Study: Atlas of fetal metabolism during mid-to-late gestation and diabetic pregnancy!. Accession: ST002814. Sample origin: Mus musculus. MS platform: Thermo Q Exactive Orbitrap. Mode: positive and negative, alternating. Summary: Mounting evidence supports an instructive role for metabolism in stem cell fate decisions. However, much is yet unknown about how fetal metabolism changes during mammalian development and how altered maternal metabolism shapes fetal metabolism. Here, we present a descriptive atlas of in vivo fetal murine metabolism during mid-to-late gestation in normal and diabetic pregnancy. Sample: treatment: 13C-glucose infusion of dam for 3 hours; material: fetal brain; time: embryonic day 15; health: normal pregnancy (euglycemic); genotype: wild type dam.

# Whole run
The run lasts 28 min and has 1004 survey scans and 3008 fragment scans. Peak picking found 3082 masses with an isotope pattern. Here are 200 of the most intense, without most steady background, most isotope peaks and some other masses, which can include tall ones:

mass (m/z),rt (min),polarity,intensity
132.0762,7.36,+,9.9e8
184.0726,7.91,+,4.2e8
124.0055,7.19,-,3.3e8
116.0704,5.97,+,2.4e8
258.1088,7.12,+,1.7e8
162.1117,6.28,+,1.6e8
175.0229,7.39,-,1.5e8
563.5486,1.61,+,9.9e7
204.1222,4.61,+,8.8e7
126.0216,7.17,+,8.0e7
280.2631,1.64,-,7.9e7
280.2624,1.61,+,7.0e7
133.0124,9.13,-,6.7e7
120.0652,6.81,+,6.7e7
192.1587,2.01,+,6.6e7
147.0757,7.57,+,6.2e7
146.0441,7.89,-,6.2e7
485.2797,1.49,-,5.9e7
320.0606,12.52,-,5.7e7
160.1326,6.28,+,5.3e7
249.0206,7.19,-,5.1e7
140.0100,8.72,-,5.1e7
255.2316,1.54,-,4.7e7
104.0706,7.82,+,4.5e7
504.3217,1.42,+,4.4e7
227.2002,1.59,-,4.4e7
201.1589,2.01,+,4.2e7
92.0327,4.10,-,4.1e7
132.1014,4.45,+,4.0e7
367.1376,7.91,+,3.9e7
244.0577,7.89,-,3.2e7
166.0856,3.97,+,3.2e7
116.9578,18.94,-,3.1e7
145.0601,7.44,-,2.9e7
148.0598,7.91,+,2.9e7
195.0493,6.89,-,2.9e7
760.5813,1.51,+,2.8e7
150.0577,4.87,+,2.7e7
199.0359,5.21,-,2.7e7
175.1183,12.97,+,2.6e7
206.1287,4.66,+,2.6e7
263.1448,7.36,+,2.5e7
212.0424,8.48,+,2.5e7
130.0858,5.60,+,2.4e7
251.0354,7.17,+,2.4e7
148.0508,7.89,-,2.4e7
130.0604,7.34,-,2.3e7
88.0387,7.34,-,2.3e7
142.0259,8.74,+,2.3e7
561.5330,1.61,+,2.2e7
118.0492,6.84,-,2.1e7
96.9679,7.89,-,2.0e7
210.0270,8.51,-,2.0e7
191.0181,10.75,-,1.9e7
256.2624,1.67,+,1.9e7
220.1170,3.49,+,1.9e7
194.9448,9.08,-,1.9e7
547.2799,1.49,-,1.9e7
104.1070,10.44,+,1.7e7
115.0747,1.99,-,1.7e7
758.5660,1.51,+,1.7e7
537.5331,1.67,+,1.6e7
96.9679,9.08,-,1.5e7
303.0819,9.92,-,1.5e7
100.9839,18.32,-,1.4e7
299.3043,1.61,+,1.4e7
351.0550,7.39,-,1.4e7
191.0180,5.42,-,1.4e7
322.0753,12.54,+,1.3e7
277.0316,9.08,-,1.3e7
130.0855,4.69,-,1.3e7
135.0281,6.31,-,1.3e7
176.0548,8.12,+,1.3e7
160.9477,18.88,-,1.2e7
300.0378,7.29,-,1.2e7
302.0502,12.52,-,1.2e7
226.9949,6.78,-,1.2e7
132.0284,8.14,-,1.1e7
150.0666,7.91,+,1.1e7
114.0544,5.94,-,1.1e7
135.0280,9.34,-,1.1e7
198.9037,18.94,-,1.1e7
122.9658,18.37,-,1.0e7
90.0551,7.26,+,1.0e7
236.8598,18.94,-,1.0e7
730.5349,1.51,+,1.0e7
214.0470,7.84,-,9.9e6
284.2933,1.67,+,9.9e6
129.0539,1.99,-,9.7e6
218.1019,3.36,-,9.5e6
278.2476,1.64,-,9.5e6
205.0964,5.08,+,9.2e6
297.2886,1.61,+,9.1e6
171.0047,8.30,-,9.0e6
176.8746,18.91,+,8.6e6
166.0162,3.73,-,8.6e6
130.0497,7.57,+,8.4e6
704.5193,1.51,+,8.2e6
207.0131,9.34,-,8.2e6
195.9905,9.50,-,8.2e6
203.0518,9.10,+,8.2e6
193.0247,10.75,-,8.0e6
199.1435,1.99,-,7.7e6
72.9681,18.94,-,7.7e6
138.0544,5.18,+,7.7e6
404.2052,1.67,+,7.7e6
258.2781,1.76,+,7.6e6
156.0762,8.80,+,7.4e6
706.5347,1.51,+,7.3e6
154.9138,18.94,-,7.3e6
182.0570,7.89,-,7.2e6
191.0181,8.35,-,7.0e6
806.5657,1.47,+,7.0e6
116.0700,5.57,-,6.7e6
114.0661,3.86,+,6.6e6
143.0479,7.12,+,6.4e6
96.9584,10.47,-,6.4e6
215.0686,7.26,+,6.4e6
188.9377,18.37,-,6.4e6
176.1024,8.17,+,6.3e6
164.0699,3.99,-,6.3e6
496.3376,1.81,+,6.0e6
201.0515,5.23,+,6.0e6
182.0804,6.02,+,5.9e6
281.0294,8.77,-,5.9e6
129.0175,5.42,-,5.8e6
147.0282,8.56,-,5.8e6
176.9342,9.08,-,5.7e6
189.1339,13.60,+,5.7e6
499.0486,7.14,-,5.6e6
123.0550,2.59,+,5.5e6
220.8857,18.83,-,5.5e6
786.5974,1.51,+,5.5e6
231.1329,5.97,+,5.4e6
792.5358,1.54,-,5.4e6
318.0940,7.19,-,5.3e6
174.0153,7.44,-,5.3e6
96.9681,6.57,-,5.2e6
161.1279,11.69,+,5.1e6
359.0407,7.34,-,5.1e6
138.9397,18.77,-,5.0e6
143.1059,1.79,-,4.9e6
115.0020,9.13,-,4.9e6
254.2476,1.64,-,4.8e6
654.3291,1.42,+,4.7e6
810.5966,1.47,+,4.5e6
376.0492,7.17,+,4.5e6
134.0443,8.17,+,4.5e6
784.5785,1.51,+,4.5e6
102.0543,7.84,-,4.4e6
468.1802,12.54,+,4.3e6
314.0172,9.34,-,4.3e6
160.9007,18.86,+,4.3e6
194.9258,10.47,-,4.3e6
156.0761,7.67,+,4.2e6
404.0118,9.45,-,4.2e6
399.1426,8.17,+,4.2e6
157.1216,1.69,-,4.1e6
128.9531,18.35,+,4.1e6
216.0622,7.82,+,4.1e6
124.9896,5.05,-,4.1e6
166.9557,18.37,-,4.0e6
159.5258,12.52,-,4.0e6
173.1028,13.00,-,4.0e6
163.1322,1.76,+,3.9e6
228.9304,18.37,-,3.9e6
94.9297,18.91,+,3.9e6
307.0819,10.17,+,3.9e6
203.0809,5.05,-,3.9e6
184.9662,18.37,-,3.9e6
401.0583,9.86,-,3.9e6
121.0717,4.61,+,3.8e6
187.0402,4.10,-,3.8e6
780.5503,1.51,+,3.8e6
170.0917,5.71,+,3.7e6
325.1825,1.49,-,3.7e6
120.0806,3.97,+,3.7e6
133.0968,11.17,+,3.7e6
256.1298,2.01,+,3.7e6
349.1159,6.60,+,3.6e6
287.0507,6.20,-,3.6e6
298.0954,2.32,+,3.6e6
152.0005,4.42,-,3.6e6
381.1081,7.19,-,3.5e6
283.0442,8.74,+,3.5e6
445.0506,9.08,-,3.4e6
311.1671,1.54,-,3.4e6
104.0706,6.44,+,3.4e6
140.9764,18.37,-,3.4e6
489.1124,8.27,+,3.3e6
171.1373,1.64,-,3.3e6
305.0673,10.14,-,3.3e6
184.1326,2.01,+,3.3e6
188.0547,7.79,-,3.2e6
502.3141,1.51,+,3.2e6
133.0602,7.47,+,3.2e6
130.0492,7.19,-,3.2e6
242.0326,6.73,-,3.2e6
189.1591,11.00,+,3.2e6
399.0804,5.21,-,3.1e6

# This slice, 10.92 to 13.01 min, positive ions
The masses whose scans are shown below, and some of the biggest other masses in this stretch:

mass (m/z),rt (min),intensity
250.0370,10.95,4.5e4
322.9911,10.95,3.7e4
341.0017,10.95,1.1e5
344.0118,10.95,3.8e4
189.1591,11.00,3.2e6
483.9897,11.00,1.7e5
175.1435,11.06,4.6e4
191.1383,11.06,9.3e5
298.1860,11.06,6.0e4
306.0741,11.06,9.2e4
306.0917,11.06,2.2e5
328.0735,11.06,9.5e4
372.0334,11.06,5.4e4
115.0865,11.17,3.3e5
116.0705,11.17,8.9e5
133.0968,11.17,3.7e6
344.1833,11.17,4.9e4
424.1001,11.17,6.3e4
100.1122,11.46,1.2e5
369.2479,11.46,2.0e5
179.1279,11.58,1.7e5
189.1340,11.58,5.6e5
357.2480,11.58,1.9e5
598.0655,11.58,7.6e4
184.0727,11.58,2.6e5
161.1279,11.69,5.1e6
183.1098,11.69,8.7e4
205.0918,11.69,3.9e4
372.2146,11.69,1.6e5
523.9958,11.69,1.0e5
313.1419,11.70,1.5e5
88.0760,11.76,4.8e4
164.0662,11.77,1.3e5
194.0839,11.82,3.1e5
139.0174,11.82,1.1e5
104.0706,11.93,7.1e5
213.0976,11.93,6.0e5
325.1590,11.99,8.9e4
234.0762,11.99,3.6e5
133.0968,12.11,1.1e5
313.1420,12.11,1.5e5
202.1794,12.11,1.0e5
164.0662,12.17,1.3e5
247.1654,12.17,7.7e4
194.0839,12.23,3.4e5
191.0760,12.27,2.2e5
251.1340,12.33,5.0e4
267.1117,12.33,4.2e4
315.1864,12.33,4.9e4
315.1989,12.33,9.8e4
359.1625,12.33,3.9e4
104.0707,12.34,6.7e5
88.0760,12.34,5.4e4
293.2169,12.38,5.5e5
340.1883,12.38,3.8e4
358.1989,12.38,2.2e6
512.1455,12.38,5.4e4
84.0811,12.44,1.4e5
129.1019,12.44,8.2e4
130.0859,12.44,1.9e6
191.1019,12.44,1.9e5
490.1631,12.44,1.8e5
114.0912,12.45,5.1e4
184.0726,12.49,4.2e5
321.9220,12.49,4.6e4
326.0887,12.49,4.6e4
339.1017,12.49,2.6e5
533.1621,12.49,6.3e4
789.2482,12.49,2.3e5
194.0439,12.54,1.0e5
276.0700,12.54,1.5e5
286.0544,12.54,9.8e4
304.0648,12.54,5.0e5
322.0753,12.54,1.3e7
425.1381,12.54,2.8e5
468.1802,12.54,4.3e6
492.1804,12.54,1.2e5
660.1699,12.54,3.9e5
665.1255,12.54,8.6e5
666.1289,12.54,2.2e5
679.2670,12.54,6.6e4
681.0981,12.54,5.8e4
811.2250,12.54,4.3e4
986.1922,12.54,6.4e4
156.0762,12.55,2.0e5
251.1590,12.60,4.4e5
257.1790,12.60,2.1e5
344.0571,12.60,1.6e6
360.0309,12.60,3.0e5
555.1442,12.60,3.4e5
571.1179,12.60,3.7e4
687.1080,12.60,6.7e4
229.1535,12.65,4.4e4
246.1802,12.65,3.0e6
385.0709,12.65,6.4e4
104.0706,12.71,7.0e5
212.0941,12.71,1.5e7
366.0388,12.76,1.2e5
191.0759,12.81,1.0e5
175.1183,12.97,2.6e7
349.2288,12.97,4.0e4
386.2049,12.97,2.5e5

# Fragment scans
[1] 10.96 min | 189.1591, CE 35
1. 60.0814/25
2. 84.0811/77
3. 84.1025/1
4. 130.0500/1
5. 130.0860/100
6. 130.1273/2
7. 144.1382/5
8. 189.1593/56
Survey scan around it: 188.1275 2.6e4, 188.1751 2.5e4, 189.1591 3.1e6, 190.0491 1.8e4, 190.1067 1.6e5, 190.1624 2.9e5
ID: Ion formula C9H21N2O2+; adduct and structure open. Likely class: Carboxylic acids and derivatives.
Peaks: m/z 60.0814 C3H10N+ (loss of C6H11NO2); m/z 84.0811 C5H10N+ (loss of C4H11NO2); m/z 130.0860 C6H12NO2+ (loss of C3H9N); m/z 144.1382 C8H18NO+ (loss of CH3NO); m/z 189.1593 C9H21N2O2+ (precursor)

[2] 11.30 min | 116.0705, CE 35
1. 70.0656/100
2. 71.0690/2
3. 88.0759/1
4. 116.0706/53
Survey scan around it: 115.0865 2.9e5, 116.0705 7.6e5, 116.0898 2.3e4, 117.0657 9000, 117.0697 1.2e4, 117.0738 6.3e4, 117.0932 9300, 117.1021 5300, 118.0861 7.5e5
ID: Ion formula C5H10NO2+; adduct and structure open. Likely class: Carboxylic acids and derivatives. Possibly formed in the source.
Peaks: m/z 70.0656 C4H8N+ (loss of CH2O2); m/z 116.0706 C5H10NO2+ (precursor)

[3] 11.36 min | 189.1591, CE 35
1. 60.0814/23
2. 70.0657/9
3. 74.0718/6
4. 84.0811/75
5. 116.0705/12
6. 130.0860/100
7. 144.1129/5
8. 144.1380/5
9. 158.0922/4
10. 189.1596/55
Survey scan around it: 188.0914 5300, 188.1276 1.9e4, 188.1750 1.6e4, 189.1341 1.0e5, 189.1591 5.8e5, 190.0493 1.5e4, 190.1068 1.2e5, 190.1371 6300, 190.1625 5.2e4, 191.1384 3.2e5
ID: Ion formula C9H21N2O2+; adduct and structure open. Likely class: Carboxylic acids and derivatives.
Peaks: m/z 60.0814 C3H10N+ (loss of C6H11NO2); m/z 70.0657 C4H8N+ (loss of C5H13NO2); m/z 84.0811 C5H10N+ (loss of C4H11NO2); m/z 116.0705 C5H10NO2+ (loss of C4H11N); m/z 130.0860 C6H12NO2+ (loss of C3H9N); m/z 144.1380 C8H18NO+ (loss of CH3NO); m/z 189.1596 C9H21N2O2+ (precursor)

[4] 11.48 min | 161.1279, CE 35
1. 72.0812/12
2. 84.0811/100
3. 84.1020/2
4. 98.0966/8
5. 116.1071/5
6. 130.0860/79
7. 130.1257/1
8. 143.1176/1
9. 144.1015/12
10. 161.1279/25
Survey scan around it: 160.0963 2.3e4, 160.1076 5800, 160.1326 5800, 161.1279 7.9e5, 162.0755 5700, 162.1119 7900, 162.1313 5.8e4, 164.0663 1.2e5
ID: C7H16N2O2, seen as [M+H]+. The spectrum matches N-Methyllysine, CNCCCCC(N)C(=O)O (MSI level 2). (Organic acids and derivatives > Carboxylic acids and derivatives).
Peaks: m/z 84.0811 C5H10N+ (loss of C2H7NO2); m/z 98.0966 C6H12N+ (loss of CH5NO2); m/z 116.1071 C6H14NO+ (loss of CH3NO); m/z 130.0860 C6H12NO2+ (loss of CH5N); m/z 143.1176 C7H15N2O+ (loss of H2O); m/z 144.1015 C7H14NO2+ (loss of NH3); m/z 161.1279 C7H17N2O2+ (precursor)

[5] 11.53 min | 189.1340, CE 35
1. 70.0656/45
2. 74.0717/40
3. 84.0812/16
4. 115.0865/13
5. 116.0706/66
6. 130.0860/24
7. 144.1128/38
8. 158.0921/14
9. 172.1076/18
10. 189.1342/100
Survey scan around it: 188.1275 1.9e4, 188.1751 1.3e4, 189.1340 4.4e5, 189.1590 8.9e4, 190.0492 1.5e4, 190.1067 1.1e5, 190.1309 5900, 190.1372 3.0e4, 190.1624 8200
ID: C7H16N4O2, seen as [M+H]+. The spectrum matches Targinine, CNC(=N)NCCCC(N)C(=O)O (MSI level 2). Compound class: Organic acids and derivatives / Carboxylic acids and derivatives.
Peaks: m/z 70.0656 C4H8N+ (loss of C3H9N3O2); m/z 115.0865 C5H11N2O+ (loss of C2H6N2O); m/z 116.0706 C5H10NO2+ (*CCCC(N)C(=O)O); m/z 144.1128 C6H14N3O+ (loss of CH3NO); m/z 158.0921 C6H12N3O2+ (loss of CH5N); m/z 172.1076 C7H14N3O2+ (loss of NH3); m/z 189.1342 C7H17N4O2+ (precursor)

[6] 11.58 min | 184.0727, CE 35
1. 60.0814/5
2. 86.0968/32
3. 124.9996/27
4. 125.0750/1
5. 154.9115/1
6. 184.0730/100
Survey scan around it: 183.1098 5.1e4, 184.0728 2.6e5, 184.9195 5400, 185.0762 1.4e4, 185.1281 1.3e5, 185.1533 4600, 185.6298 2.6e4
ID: Phosphocholine, C[N+](C)(C)CCOP(=O)([O-])O; C5H15NO4P, [M]+. No standard was run.
Candidates for C5H14NO4P [M]+, with the chance of each: Phosphocholine, C[N+](C)(C)CCOP(=O)([O-])O 0.96; none of these 0.04
Peaks: m/z 60.0814 C3H10N+ protonated trimethylamine; m/z 86.0968 C5H12N+ (loss of H3PO4); m/z 124.9996 C2H6O4P+ (loss of C3H9N); m/z 184.0730 C5H15NO4P+ (precursor)

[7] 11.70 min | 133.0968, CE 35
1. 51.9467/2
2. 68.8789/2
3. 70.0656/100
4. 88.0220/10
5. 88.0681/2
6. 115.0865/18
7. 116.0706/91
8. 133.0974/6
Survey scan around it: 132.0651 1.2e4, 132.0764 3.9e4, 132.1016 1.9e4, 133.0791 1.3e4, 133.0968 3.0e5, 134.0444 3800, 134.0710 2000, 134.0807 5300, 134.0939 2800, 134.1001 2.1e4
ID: [M+H]+ of C5H12N2O2, probably Ornithine, NCCCC(N)C(=O)O. Likely class: Carboxylic acids and derivatives.
Candidates for C5H12N2O2 [M+H]+, with the chance of each: Ornithine, NCCCC(N)C(=O)O 0.83; none of these 0.17
Peaks: m/z 70.0656 C4H8N+ (loss of CH5NO2); m/z 115.0865 C5H11N2O+ (loss of H2O); m/z 116.0706 C5H10NO2+ (loss of NH3); m/z 133.0974 C5H13N2O2+ (precursor)

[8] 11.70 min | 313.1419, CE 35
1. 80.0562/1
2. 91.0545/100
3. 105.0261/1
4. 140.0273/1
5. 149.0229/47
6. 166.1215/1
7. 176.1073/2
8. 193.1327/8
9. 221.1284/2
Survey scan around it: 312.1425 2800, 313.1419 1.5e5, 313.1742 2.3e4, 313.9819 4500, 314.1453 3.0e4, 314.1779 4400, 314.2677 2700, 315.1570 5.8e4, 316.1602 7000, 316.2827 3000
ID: Likely Benzyl butyl phthalate, CCCCOC(=O)c1ccccc1C(=O)OCc1ccccc1 or a close isomer (C19H20O4, [M+H]+).
Peaks: m/z 91.0545 C7H7+; m/z 149.0229 C8H5O3+ (loss of C11H16O)

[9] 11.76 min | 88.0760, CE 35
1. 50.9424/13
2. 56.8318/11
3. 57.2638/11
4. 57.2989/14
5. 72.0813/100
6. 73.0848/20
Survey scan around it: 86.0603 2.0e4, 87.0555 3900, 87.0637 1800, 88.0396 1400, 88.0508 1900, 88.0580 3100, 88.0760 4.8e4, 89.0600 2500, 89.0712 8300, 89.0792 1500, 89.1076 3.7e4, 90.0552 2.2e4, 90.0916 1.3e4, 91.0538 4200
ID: Ion formula probably C4H10NO+.

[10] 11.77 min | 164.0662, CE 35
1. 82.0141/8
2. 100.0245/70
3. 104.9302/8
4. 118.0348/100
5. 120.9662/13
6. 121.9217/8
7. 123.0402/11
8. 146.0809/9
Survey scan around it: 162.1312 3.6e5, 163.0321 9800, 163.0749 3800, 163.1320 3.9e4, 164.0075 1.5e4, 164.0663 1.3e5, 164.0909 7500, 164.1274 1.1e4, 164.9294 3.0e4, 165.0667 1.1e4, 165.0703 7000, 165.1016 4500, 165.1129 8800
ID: Probably not a sample metabolite as such: magnesium adduct ion, MgC6H10N3O+.

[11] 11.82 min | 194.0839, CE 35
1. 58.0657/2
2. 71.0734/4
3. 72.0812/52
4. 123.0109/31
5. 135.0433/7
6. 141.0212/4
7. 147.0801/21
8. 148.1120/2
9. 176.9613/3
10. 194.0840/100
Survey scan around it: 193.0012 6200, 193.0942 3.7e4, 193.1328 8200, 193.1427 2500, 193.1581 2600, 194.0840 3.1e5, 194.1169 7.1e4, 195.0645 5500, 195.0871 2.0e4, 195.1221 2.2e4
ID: Ion formula probably C7H16NO3S+.
Peaks: m/z 72.0812 C4H10N+ (loss of C3H6O3S); m/z 123.0109 C3H7O3S+ (loss of C4H9N); m/z 194.0840 C7H16NO3S+ (precursor)

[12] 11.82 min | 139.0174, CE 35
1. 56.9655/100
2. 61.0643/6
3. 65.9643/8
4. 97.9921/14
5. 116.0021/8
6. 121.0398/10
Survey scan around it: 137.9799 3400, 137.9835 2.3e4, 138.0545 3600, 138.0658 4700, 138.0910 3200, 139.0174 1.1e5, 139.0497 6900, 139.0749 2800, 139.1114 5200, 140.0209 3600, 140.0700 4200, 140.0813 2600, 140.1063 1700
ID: Probably not a sample metabolite as such: calcium adduct ion, CaC4H7N2O+.

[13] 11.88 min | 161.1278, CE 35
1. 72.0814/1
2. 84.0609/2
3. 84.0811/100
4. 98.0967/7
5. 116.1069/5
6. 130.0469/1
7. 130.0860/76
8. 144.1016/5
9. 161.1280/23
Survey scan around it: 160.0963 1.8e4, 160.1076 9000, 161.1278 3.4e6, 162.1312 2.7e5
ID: Neutral formula C7H16N2O2 ([M+H]+); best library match N-Methyllysine, SMILES CNCCCCC(N)C(=O)O.
Peaks: m/z 84.0811 C5H10N+ (loss of C2H7NO2); m/z 98.0967 C6H12N+ (loss of CH5NO2); m/z 116.1069 C6H14NO+ (loss of CH3NO); m/z 130.0860 C6H12NO2+ (loss of CH5N); m/z 144.1016 C7H14NO2+ (loss of NH3); m/z 161.1280 C7H17N2O2+ (precursor)

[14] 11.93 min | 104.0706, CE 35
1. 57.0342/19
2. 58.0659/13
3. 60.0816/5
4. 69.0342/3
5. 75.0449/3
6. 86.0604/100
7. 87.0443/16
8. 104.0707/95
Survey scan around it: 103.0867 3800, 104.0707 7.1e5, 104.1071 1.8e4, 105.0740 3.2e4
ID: Tentatively 3-aminoisobutanoic acid, CC(CN)C(=O)O (C4H9NO2, [M+H]+).
Candidates for C4H9NO2 [M+H]+, with the chance of each: 3-aminoisobutanoic acid, CC(CN)C(=O)O 0.62; none of these 0.38
Peaks: m/z 57.0342 C3H5O+ (loss of CH5NO); m/z 58.0659 C3H8N+ (loss of CH2O2); m/z 60.0816 C3H10N+ (loss of CO2); m/z 86.0604 C4H8NO+ (loss of H2O); m/z 87.0443 C4H7O2+ (loss of NH3); m/z 104.0707 C4H10NO2+ (precursor)

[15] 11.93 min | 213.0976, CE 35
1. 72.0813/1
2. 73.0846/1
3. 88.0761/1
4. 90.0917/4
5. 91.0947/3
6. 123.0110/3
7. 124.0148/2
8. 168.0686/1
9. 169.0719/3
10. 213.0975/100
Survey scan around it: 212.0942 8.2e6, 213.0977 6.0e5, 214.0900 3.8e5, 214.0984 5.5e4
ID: Ion formula C7H18NO4S+; adduct and structure open. Likely class: Organic sulfonic acids and derivatives. What was isolated is the M+1 isotope of that ion.

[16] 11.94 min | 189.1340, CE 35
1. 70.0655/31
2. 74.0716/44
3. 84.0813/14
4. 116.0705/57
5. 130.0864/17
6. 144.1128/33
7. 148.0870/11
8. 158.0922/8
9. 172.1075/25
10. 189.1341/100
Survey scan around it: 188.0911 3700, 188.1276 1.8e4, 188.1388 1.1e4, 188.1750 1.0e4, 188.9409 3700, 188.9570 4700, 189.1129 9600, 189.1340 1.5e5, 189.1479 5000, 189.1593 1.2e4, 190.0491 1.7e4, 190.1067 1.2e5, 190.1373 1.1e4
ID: Formula C7H16N4O2, ion [M+H]+. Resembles Targinine (CNC(=N)NCCCC(N)C(=O)O) but not peak for peak; possibly an isomer. Compound class: Organic acids and derivatives > Carboxylic acids and derivatives.
Peaks: m/z 70.0655 C4H8N+ (loss of C3H9N3O2); m/z 116.0705 C5H10NO2+ (loss of C2H7N3); m/z 144.1128 C6H14N3O+ (loss of CH3NO); m/z 158.0922 C6H12N3O2+ (loss of CH5N); m/z 172.1075 C7H14N3O2+ (loss of NH3); m/z 189.1341 C7H17N4O2+ (precursor)

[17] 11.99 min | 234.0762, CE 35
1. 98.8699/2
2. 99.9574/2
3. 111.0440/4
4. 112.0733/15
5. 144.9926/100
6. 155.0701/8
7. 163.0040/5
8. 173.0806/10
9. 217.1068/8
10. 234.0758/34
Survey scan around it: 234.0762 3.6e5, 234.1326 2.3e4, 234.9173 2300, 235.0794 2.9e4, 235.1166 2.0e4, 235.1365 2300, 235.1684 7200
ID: Tentatively C[N+](C)(CCO)CCCS(=O)(=O)[O-] (C7H17NO4S, [M+Na]+). Likely class: Organic sulfonic acids and derivatives.
Candidates for C7H17NO4S [M+Na]+, with the chance of each: C[N+](C)(CCO)CCCS(=O)(=O)[O-] 0.59; none of these 0.41
Peaks: m/z 111.0440 C6H7O2+; m/z 112.0733 C4H11NNaO+ (loss of C3H6O3S); m/z 144.9926 C3H6NaO3S+ (loss of C4H11NO); m/z 163.0040 C3H8NaO4S+ (loss of C4H9N); m/z 234.0758 C7H17NNaO4S+ (precursor)

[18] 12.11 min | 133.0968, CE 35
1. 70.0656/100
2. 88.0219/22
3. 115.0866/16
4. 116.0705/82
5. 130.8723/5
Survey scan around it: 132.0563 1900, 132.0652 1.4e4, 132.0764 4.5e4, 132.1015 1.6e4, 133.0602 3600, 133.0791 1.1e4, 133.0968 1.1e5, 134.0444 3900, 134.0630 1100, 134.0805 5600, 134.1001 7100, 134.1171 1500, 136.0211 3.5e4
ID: [M+H]+ of C5H12N2O2, probably Ornithine, NCCCC(N)C(=O)O. Likely class: Carboxylic acids and derivatives.
Candidates for C5H12N2O2 [M+H]+, with the chance of each: Ornithine, NCCCC(N)C(=O)O 0.82; none of these 0.18
Peaks: m/z 70.0656 C4H8N+ (loss of CH5NO2); m/z 115.0866 C5H11N2O+ (loss of H2O); m/z 116.0705 C5H10NO2+ (loss of NH3)

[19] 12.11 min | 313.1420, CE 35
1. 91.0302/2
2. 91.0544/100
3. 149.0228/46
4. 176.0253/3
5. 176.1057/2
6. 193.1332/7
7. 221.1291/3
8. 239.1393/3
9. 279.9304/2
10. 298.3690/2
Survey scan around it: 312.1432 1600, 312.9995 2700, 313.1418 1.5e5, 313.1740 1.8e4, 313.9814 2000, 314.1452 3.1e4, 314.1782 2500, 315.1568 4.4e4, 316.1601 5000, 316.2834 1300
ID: Likely Benzyl butyl phthalate, CCCCOC(=O)c1ccccc1C(=O)OCc1ccccc1 or a close isomer (C19H20O4, [M+H]+).
Peaks: m/z 91.0544 C7H7+; m/z 149.0228 C8H5O3+ (loss of C11H16O)

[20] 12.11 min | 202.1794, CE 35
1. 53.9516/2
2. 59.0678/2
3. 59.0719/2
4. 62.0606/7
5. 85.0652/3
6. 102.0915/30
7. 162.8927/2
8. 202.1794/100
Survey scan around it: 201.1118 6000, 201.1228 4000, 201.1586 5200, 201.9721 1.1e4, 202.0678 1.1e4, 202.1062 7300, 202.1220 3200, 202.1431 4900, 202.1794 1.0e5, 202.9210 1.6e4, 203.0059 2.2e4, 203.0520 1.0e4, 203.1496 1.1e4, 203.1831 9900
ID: [M+H]+ of C11H23NO2, probably 4-Hydroxy-1-(2-hydroxyethyl)-2,2,6,6-tetramethylpiperidine, CC1(C)CC(O)CC(C)(C)N1CCO. Likely class: Piperidines.
Candidates for C11H23NO2 [M+H]+, with the chance of each: 4-Hydroxy-1-(2-hydroxyethyl)-2,2,6,6-tetramethylpiperidine, CC1(C)CC(O)CC(C)(C)N1CCO 0.77; 1-(2-hydroxyethyl)-2,2,5,6-tetramethylpiperidin-4-ol, CC1C(O)CC(C)(C)N(CCO)C1C 0.04; 1-(2-hydroxyethyl)-2,2,5,5-tetramethylpiperidin-4-ol, CC1(C)CN(CCO)C(C)(C)CC1O 0.04; none of these 0.15
Peaks: m/z 62.0606 C2H8NO+ (loss of C9H16O); m/z 85.0652 C5H9O+ (loss of C6H15NO); m/z 102.0915 C5H12NO+ (loss of C6H12O); m/z 202.1794 C11H24NO2+ (precursor)

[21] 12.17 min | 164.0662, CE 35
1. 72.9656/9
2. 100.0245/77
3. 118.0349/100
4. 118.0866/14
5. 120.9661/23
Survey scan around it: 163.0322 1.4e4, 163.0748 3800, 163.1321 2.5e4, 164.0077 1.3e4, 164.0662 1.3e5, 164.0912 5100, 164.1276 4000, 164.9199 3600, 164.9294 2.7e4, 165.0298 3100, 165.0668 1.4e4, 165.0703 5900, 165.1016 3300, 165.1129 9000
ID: Probably not a sample metabolite as such: magnesium adduct ion, MgC6H10N3O+. A better scan would help confirm this.

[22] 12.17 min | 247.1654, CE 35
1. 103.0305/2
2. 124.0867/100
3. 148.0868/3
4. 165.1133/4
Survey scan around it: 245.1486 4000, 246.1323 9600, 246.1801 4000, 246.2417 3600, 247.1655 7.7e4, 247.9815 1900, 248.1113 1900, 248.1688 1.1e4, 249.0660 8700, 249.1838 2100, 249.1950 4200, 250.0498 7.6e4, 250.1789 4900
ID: Ion formula probably C12H19N6+.
Peaks: m/z 124.0867 C6H10N3+ (loss of C6H9N3); m/z 165.1133 C8H13N4+ (loss of C4H6N2)

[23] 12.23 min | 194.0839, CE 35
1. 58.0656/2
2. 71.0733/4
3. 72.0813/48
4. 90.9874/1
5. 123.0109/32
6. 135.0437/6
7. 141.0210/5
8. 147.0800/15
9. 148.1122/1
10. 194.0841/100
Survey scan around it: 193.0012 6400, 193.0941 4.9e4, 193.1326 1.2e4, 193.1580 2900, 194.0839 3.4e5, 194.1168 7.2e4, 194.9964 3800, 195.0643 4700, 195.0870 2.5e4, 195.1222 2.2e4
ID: Ion formula probably C7H16NO3S+.
Peaks: m/z 72.0813 C4H10N+ (loss of C3H6O3S); m/z 123.0109 C3H7O3S+ (loss of C4H9N); m/z 194.0841 C7H16NO3S+ (precursor)

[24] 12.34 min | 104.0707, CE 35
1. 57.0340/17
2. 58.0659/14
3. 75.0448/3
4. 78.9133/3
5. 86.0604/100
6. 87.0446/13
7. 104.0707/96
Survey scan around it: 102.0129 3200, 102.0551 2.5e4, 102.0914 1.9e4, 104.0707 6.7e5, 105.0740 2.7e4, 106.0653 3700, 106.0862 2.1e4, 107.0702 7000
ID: Tentatively 3-aminoisobutanoic acid, CC(CN)C(=O)O (C4H9NO2, [M+H]+).
Candidates for C4H9NO2 [M+H]+, with the chance of each: 3-aminoisobutanoic acid, CC(CN)C(=O)O 0.62; none of these 0.38
Peaks: m/z 57.0340 C3H5O+ (loss of CH5NO); m/z 58.0659 C3H8N+ (loss of CH2O2); m/z 86.0604 C4H8NO+ (loss of H2O); m/z 87.0446 C4H7O2+ (loss of NH3); m/z 104.0707 C4H10NO2+ (precursor)

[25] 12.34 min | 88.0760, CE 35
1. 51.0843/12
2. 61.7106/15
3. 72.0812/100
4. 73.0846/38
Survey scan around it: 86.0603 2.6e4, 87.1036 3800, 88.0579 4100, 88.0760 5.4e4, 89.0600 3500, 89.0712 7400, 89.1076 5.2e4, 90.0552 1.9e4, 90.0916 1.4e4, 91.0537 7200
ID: Ion formula C4H10NO+; adduct and structure open.

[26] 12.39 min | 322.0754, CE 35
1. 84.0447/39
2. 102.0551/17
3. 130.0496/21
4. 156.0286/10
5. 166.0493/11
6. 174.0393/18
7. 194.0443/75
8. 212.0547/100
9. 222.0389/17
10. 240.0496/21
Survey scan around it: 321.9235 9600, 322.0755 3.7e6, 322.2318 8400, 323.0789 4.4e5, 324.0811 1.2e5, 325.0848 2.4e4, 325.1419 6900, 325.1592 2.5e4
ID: Ion C11H16NO10+, likely [M+H]+ of C11H15NO10; structure open.
Peaks: m/z 84.0447 C4H6NO+; m/z 102.0551 C4H8NO2+; m/z 130.0496 C5H8NO3+ (loss of C6H8O7); m/z 156.0286 C6H6NO4+ (loss of C5H10O6); m/z 166.0493 C8H8NO3+ (loss of C3H8O7); m/z 174.0393 C6H8NO5+ (loss of C5H8O5); m/z 194.0443 C9H8NO4+; m/z 212.0547 C9H10NO5+ (loss of C2H6O5); m/z 222.0389 C10H8NO5+; m/z 240.0496 C10H10NO6+

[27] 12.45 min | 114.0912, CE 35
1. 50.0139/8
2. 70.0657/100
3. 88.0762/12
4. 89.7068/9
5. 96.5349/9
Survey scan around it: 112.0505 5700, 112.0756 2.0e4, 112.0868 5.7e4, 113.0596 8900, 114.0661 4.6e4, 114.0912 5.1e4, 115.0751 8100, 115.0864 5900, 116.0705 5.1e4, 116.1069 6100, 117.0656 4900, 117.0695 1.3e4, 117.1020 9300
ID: Ion C6H12NO+, likely [M+H]+ of C6H11NO; structure open.
Candidates for C6H11NO [M+H]+, with the chance of each: 2,4,5-trimethyl-2,5-dihydro-1,3-oxazole, CC1=NC(C)OC1C 0.26; none of these 0.74
Peaks: m/z 70.0657 C4H8N+ (loss of C2H4O); m/z 88.0762 C4H10NO+ (loss of C2H2)

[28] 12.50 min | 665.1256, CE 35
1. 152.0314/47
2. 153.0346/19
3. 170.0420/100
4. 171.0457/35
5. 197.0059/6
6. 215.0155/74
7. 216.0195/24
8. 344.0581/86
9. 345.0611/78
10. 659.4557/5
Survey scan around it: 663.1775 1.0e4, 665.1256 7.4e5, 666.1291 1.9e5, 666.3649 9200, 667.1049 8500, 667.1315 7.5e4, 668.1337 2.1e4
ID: Comes out with scan 26, and the two masses fit one molecule, C11H15NO10, as [M+H]+ there and [2M+Na]+ here. The ion is then C22H30N2NaO20+.
Peaks: m/z 152.0314 C5H7NNaO3+; m/z 170.0420 C5H9NNaO4+; m/z 197.0059 C6H6NaO6+; m/z 344.0581 C11H15NNaO10+

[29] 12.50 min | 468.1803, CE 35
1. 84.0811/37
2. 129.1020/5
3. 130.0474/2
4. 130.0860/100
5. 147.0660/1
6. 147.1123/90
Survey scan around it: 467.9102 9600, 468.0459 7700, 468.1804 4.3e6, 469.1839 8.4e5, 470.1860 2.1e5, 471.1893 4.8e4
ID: Level 4: C17H29N3O12 | [M+H]+.
Peaks: m/z 84.0811 C5H10N+; m/z 129.1020 C6H13N2O+; m/z 130.0860 C6H12NO2+; m/z 147.1123 C6H15N2O2+

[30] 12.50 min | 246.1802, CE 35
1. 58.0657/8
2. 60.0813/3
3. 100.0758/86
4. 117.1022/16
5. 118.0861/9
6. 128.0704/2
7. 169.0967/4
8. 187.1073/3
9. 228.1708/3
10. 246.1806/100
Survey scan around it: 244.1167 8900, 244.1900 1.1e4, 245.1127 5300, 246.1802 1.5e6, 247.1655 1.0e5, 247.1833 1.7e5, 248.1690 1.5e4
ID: Ion C11H24N3O3+, likely [M]+ of C11H24N3O3; structure open. Likely class: Carboxylic acids and derivatives.
Candidates for C11H24N3O3 [M]+, with the chance of each: C[N+](C)(C)CC(=O)NCCCCC(N)C(=O)O 0.22; C[N+](C)(C)CC(=O)NC(CCCCN)C(=O)O (in silico) 0.12; none of these 0.66
Peaks: m/z 58.0657 C3H8N+ (loss of C8H16N2O3); m/z 100.0758 C5H10NO+ (loss of C6H14N2O2); m/z 117.1022 C5H13N2O+ (loss of C6H11NO2); m/z 118.0861 C5H12NO2+ (loss of C6H12N2O); m/z 169.0967 C8H13N2O2+; m/z 246.1806 C11H24N3O3+ (precursor)

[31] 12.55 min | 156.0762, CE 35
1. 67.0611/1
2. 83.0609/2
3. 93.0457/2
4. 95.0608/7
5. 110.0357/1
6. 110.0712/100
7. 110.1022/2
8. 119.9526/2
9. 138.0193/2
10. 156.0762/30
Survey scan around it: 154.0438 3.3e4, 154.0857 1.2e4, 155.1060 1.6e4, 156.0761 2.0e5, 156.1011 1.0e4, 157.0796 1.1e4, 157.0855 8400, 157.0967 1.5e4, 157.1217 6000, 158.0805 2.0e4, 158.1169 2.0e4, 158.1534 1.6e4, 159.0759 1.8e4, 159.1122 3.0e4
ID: [M+H]+ of C6H9N3O2, probably histidine, NC(Cc1c[nH]cn1)C(=O)O.
Candidates for C6H9N3O2 [M+H]+, with the chance of each: histidine, NC(Cc1c[nH]cn1)C(=O)O 0.90; none of these 0.10
Peaks: m/z 95.0608 C5H7N2+ (loss of CH3NO2); m/z 110.0712 C5H8N3+ histidine immonium; m/z 156.0762 C6H10N3O2+ (precursor)

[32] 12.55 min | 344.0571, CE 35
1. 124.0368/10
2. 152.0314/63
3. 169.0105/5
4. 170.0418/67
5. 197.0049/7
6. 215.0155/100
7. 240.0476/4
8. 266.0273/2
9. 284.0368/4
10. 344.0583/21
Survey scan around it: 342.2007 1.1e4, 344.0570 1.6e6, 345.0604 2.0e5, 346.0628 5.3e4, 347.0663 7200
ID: Elutes with scan 26, and the two masses fit one molecule, C11H15NO10, as [M+H]+ there and [M+Na]+ here. The ion is then C11H15NNaO10+.
Candidates for C11H15NO10 [M+Na]+, with the chance of each: O=C(O)CCC(NC(=O)CC(O)(CC(=O)O)C(=O)O)C(=O)O 0.16; O=C(O)CCC(NC(=O)C(O)(CC(=O)O)CC(=O)O)C(=O)O 0.05; NC(CCC(=O)OC(CC(=O)O)(CC(=O)O)C(=O)O)C(=O)O 0.05; NC(CCC(=O)O)C(=O)OC(CC(=O)O)(CC(=O)O)C(=O)O 0.04; none of these 0.70
Peaks: m/z 124.0368 C4H7NNaO2+; m/z 152.0314 C5H7NNaO3+ (loss of C6H8O7); m/z 169.0105 C5H6NaO5+ (loss of C6H9NO5); m/z 170.0418 C5H9NNaO4+ (loss of C6H6O6); m/z 197.0049 C6H6NaO6+ (loss of C5H9NO4); m/z 215.0155 C6H8NaO7+ (loss of C5H7NO3); m/z 284.0368 C9H11NNaO8+ (loss of C2H4O2); m/z 344.0583 C11H15NNaO10+ (precursor)

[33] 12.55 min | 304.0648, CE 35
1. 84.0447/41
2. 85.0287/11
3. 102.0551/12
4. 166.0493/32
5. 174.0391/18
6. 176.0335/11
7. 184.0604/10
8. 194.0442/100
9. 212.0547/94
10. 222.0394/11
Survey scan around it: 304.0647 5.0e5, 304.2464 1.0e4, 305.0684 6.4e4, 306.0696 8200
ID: Elutes with scan 26, and the two masses fit one molecule, C11H15NO10, as [M+H]+ there and [M+H-H2O]+ here. The ion is then C11H14NO9+.
Peaks: m/z 84.0447 C4H6NO+; m/z 85.0287 C4H5O2+; m/z 102.0551 C4H8NO2+; m/z 166.0493 C8H8NO3+ (loss of C3H6O6); m/z 174.0391 C6H8NO5+ (loss of C5H6O4); m/z 176.0335 C9H6NO3+; m/z 184.0604 C8H10NO4+ (loss of C3H4O5); m/z 194.0442 C9H8NO4+ (loss of C2H6O5); m/z 212.0547 C9H10NO5+ (loss of C2H4O4); m/z 222.0394 C10H8NO5+

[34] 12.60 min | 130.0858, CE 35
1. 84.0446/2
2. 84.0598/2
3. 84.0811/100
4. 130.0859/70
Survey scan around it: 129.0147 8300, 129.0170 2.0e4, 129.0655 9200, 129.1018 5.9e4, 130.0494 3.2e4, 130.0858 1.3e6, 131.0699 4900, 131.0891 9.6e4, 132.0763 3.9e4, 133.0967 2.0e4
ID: Ion C6H12NO2+, likely [M+H]+ of C6H11NO2; structure open.
Candidates for C6H11NO2 [M+H]+, with the chance of each: cycloleucine, NC1(C(=O)O)CCCC1 0.11; none of these 0.89
Peaks: m/z 84.0811 C5H10N+ (loss of CH2O2); m/z 130.0859 C6H12NO2+ (precursor)

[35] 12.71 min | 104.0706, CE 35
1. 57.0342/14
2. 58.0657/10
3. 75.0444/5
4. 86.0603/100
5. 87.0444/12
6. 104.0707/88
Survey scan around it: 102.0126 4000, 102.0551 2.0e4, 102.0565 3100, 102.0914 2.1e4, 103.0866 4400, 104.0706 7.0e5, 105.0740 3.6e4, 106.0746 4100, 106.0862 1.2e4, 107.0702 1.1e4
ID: Tentatively 3-aminoisobutanoic acid, CC(CN)C(=O)O (C4H9NO2, [M+H]+).
Candidates for C4H9NO2 [M+H]+, with the chance of each: 3-aminoisobutanoic acid, CC(CN)C(=O)O 0.62; none of these 0.38
Peaks: m/z 57.0342 C3H5O+ (loss of CH5NO); m/z 58.0657 C3H8N+ (loss of CH2O2); m/z 75.0444 C3H7O2+ (loss of CH3N); m/z 86.0603 C4H8NO+ (loss of H2O); m/z 87.0444 C4H7O2+ (loss of NH3); m/z 104.0707 C4H10NO2+ (precursor)

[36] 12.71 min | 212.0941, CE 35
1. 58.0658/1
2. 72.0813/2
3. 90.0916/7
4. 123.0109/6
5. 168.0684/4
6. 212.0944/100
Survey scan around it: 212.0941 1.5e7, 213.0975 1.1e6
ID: Ion formula C7H18NO4S+; adduct and structure open. Likely class: Organic sulfonic acids and derivatives.
Peaks: m/z 58.0658 C3H8N+ (loss of C4H10O4S); m/z 72.0813 C4H10N+ (loss of C3H8O4S); m/z 90.0916 C4H12NO+ (loss of C3H6O3S); m/z 123.0109 C3H7O3S+ (loss of C4H11NO); m/z 168.0684 C5H14NO3S+ (loss of C2H4O); m/z 212.0944 C7H18NO4S+ (precursor)

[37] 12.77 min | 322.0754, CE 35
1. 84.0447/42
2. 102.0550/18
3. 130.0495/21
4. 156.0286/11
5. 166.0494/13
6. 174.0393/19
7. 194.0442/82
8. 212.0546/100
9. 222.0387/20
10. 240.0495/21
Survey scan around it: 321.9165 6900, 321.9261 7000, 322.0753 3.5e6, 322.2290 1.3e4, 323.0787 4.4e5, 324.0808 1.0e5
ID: Ion C11H16NO10+, likely [M+H]+ of C11H15NO10; structure open. Likely class: Carboxylic acids and derivatives.
Peaks: m/z 84.0447 C4H6NO+; m/z 102.0550 C4H8NO2+; m/z 130.0495 C5H8NO3+ (loss of C6H8O7); m/z 156.0286 C6H6NO4+ (loss of C5H10O6); m/z 166.0494 C8H8NO3+ (loss of C3H8O7); m/z 174.0393 C6H8NO5+ (loss of C5H8O5); m/z 194.0442 C9H8NO4+; m/z 212.0546 C9H10NO5+ (loss of C2H6O5); m/z 222.0387 C10H8NO5+; m/z 240.0495 C10H10NO6+

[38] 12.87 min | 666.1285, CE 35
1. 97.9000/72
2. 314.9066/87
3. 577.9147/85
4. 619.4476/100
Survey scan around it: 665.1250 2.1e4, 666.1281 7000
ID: Reads as inorganic or metal-containing ion.

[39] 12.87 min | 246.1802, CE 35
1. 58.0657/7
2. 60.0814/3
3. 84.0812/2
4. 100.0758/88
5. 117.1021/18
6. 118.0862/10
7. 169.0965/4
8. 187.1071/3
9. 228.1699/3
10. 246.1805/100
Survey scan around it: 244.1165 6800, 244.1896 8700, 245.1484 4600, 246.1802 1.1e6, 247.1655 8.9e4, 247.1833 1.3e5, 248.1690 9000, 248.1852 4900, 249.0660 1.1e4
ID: Ion C11H24N3O3+, likely [M]+ of C11H24N3O3; structure open.
Candidates for C11H24N3O3 [M]+, with the chance of each: C[N+](C)(C)CC(=O)NCCCCC(N)C(=O)O 0.22; C[N+](C)(C)CC(=O)NC(CCCCN)C(=O)O (in silico) 0.12; none of these 0.66
Peaks: m/z 58.0657 C3H8N+ (loss of C8H16N2O3); m/z 100.0758 C5H10NO+ (loss of C6H14N2O2); m/z 117.1021 C5H13N2O+ (loss of C6H11NO2); m/z 118.0862 C5H12NO2+ (loss of C6H12N2O); m/z 169.0965 C8H13N2O2+; m/z 246.1805 C11H24N3O3+ (precursor)

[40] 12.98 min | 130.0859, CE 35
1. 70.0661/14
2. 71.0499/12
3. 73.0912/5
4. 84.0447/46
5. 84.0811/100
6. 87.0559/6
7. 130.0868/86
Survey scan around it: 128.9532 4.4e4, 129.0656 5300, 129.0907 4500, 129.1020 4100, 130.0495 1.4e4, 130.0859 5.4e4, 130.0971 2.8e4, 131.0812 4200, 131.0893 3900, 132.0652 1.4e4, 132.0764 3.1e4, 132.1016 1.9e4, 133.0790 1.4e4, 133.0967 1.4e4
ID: Tentatively Pipecolic acid, O=C(O)C1CCCCN1 (C6H11NO2, [M+H]+).
Candidates for C6H11NO2 [M+H]+, with the chance of each: Pipecolic acid, O=C(O)C1CCCCN1 0.69; none of these 0.31
Peaks: m/z 70.0661 C4H8N+ (loss of C2H4O2); m/z 71.0499 C4H7O+ (loss of C2H5NO); m/z 84.0447 C4H6NO+ (loss of C2H6O); m/z 84.0811 C5H10N+ (loss of CH2O2); m/z 130.0868 C6H12NO2+ (precursor)

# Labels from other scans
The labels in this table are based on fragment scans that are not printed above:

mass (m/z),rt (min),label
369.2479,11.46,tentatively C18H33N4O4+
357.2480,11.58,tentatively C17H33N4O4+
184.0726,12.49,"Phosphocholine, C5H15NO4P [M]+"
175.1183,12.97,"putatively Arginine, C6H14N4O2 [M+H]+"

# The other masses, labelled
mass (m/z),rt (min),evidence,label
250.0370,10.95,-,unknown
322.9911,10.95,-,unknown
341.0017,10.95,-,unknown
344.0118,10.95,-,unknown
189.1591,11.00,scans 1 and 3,C9H21N2O2+
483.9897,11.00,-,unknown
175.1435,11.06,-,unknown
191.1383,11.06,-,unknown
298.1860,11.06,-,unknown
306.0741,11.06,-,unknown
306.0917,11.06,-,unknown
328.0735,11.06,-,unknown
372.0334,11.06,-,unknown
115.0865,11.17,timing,probably [M+H-H2O]+ of the molecule that gives 133.0968 (likely Ornithine)
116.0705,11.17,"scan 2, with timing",probably [M+H-NH3]+ of the molecule that gives 133.0968 (likely Ornithine)
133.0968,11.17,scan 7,"likely Ornithine, C5H12N2O2 [M+H]+"
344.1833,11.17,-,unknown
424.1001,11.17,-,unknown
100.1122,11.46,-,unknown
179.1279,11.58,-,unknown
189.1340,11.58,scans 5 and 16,"putatively Targinine, C7H16N4O2 [M+H]+"
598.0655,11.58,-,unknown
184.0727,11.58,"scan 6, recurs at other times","Phosphocholine, C5H15NO4P [M]+ (perhaps background, or a peak's tail)"
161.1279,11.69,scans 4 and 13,"putatively N-Methyllysine, C7H16N2O2 [M+H]+"
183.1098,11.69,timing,probably [M+Na]+ of the molecule that gives 161.1279 (putatively N-Methyllysine)
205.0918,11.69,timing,probably [M+2Na-H]+ of the molecule that gives 161.1279 (putatively N-Methyllysine)
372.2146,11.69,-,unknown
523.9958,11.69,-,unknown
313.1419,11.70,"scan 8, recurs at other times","likely Benzyl butyl phthalate or an isomer, C19H20O4 [M+H]+, usually a lab contaminant (perhaps background, or a peak's tail)"
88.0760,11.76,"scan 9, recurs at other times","tentatively C4H10NO+ (perhaps background, or a peak's tail)"
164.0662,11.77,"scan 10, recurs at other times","probably a magnesium adduct ion (perhaps background, or a peak's tail)"
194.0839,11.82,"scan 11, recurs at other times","tentatively C7H16NO3S+ (perhaps background, or a peak's tail)"
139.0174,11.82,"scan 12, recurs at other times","probably a calcium adduct ion (perhaps background, or a peak's tail)"
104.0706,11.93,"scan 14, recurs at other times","tentatively 3-aminoisobutanoic acid, C4H9NO2 [M+H]+ (perhaps background, or a peak's tail)"
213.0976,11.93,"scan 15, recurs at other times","perhaps an isotope peak of C7H18NO4S+ (perhaps background, or a peak's tail)"
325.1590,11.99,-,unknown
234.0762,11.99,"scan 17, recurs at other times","tentatively C[N+](C)(CCO)CCCS(=O)(=O)[O-], C7H17NO4S [M+Na]+, usually a lab contaminant (perhaps background, or a peak's tail)"
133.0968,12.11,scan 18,"likely Ornithine, C5H12N2O2 [M+H]+"
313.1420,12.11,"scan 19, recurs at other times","likely Benzyl butyl phthalate or an isomer, C19H20O4 [M+H]+, usually a lab contaminant (perhaps background, or a peak's tail)"
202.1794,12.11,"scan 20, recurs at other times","likely 4-Hydroxy-1-(2-hydroxyethyl)-2,2,6,6-tetramethylpiperidine, C11H23NO2 [M+H]+, usually a lab contaminant (perhaps background, or a peak's tail)"
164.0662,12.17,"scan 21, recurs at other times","probably a magnesium adduct ion (perhaps background, or a peak's tail)"
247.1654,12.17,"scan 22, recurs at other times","tentatively C12H19N6+ (perhaps background, or a peak's tail)"
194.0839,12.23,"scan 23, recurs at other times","tentatively C7H16NO3S+ (perhaps background, or a peak's tail)"
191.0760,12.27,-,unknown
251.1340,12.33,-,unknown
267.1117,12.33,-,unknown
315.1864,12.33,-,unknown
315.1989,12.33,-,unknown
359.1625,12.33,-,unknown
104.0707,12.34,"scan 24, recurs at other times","tentatively 3-aminoisobutanoic acid, C4H9NO2 [M+H]+ (perhaps background, or a peak's tail)"
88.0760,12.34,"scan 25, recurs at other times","probably C4H10NO+ (perhaps background, or a peak's tail)"
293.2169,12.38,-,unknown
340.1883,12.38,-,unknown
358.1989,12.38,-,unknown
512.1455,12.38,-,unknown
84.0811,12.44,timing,probably an in-source fragment of the molecule that gives 130.0859 (tentatively Pipecolic acid)
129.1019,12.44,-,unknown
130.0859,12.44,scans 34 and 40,"tentatively Pipecolic acid, C6H11NO2 [M+H]+"
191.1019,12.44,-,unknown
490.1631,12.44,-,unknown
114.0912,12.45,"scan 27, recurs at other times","probably C6H11NO [M+H]+ (perhaps background, or a peak's tail)"
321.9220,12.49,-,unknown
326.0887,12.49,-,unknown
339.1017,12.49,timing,probably [M+NH4]+ of the molecule that gives 322.0753 (C11H15NO10)
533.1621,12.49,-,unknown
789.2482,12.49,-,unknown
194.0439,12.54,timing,probably an in-source fragment of the molecule that gives 322.0753 (C11H15NO10)
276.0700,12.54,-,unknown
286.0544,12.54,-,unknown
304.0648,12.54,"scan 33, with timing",probably [M+H-H2O]+ of the molecule that gives 322.0753 (C11H15NO10)
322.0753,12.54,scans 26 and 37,probably C11H15NO10 [M+H]+
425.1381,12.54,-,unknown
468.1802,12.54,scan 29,probably C17H29N3O12 [M+H]+
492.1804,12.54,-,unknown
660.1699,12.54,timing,probably [2M+NH4]+ of the molecule that gives 322.0753 (C11H15NO10)
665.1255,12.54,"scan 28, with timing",probably [2M+Na]+ of the molecule that gives 322.0753 (C11H15NO10)
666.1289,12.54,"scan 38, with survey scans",probably an isotope peak of 665.1255
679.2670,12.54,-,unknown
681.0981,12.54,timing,probably [2M+K]+ of the molecule that gives 322.0753 (C11H15NO10)
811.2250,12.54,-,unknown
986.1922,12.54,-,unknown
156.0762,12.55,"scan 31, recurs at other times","likely histidine, C6H9N3O2 [M+H]+ (perhaps background, or a peak's tail)"
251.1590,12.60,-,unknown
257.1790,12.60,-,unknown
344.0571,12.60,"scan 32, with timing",probably [M+Na]+ of the molecule that gives 322.0753 (C11H15NO10)
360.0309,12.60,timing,probably [M+K]+ of the molecule that gives 322.0753 (C11H15NO10)
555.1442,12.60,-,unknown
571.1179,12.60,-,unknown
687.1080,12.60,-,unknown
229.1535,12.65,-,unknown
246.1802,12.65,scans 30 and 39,probably C11H24N3O3 [M]+
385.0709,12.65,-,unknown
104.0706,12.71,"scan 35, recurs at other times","tentatively 3-aminoisobutanoic acid, C4H9NO2 [M+H]+ (perhaps background, or a peak's tail)"
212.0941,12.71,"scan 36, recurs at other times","C7H18NO4S+ (perhaps background, or a peak's tail)"
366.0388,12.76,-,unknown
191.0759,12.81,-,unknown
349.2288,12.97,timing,probably [2M+H]+ of the molecule that gives 175.1183 (putatively Arginine)
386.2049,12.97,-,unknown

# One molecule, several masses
- At 11.17 min, 3 masses probably come from one molecule, likely Ornithine (C5H12N2O2): 133.0968 [M+H]+, 115.0865 [M+H-H2O]+ and 116.0705 [M+H-NH3]+.
- At 11.69 min, 3 masses probably come from one molecule, putatively N-Methyllysine (C7H16N2O2): 161.1279 [M+H]+, 183.1098 [M+Na]+ and 205.0918 [M+2Na-H]+.
- At 12.44 min, 2 masses probably come from one molecule, tentatively Pipecolic acid (C6H11NO2): 130.0859 [M+H]+ and 84.0811 fragment.
- At 12.54 min, 9 masses probably come from one molecule, C11H15NO10: 322.0753 [M+H]+, 344.0571 [M+Na]+, 339.1017 [M+NH4]+, 360.0309 [M+K]+, 304.0648 [M+H-H2O]+, 665.1255 [2M+Na]+, 660.1699 [2M+NH4]+, 681.0981 [2M+K]+ and 194.0439 fragment.
- At 12.97 min, 2 masses probably come from one molecule, putatively Arginine (C6H14N4O2): 175.1183 [M+H]+ and 349.2288 [2M+H]+.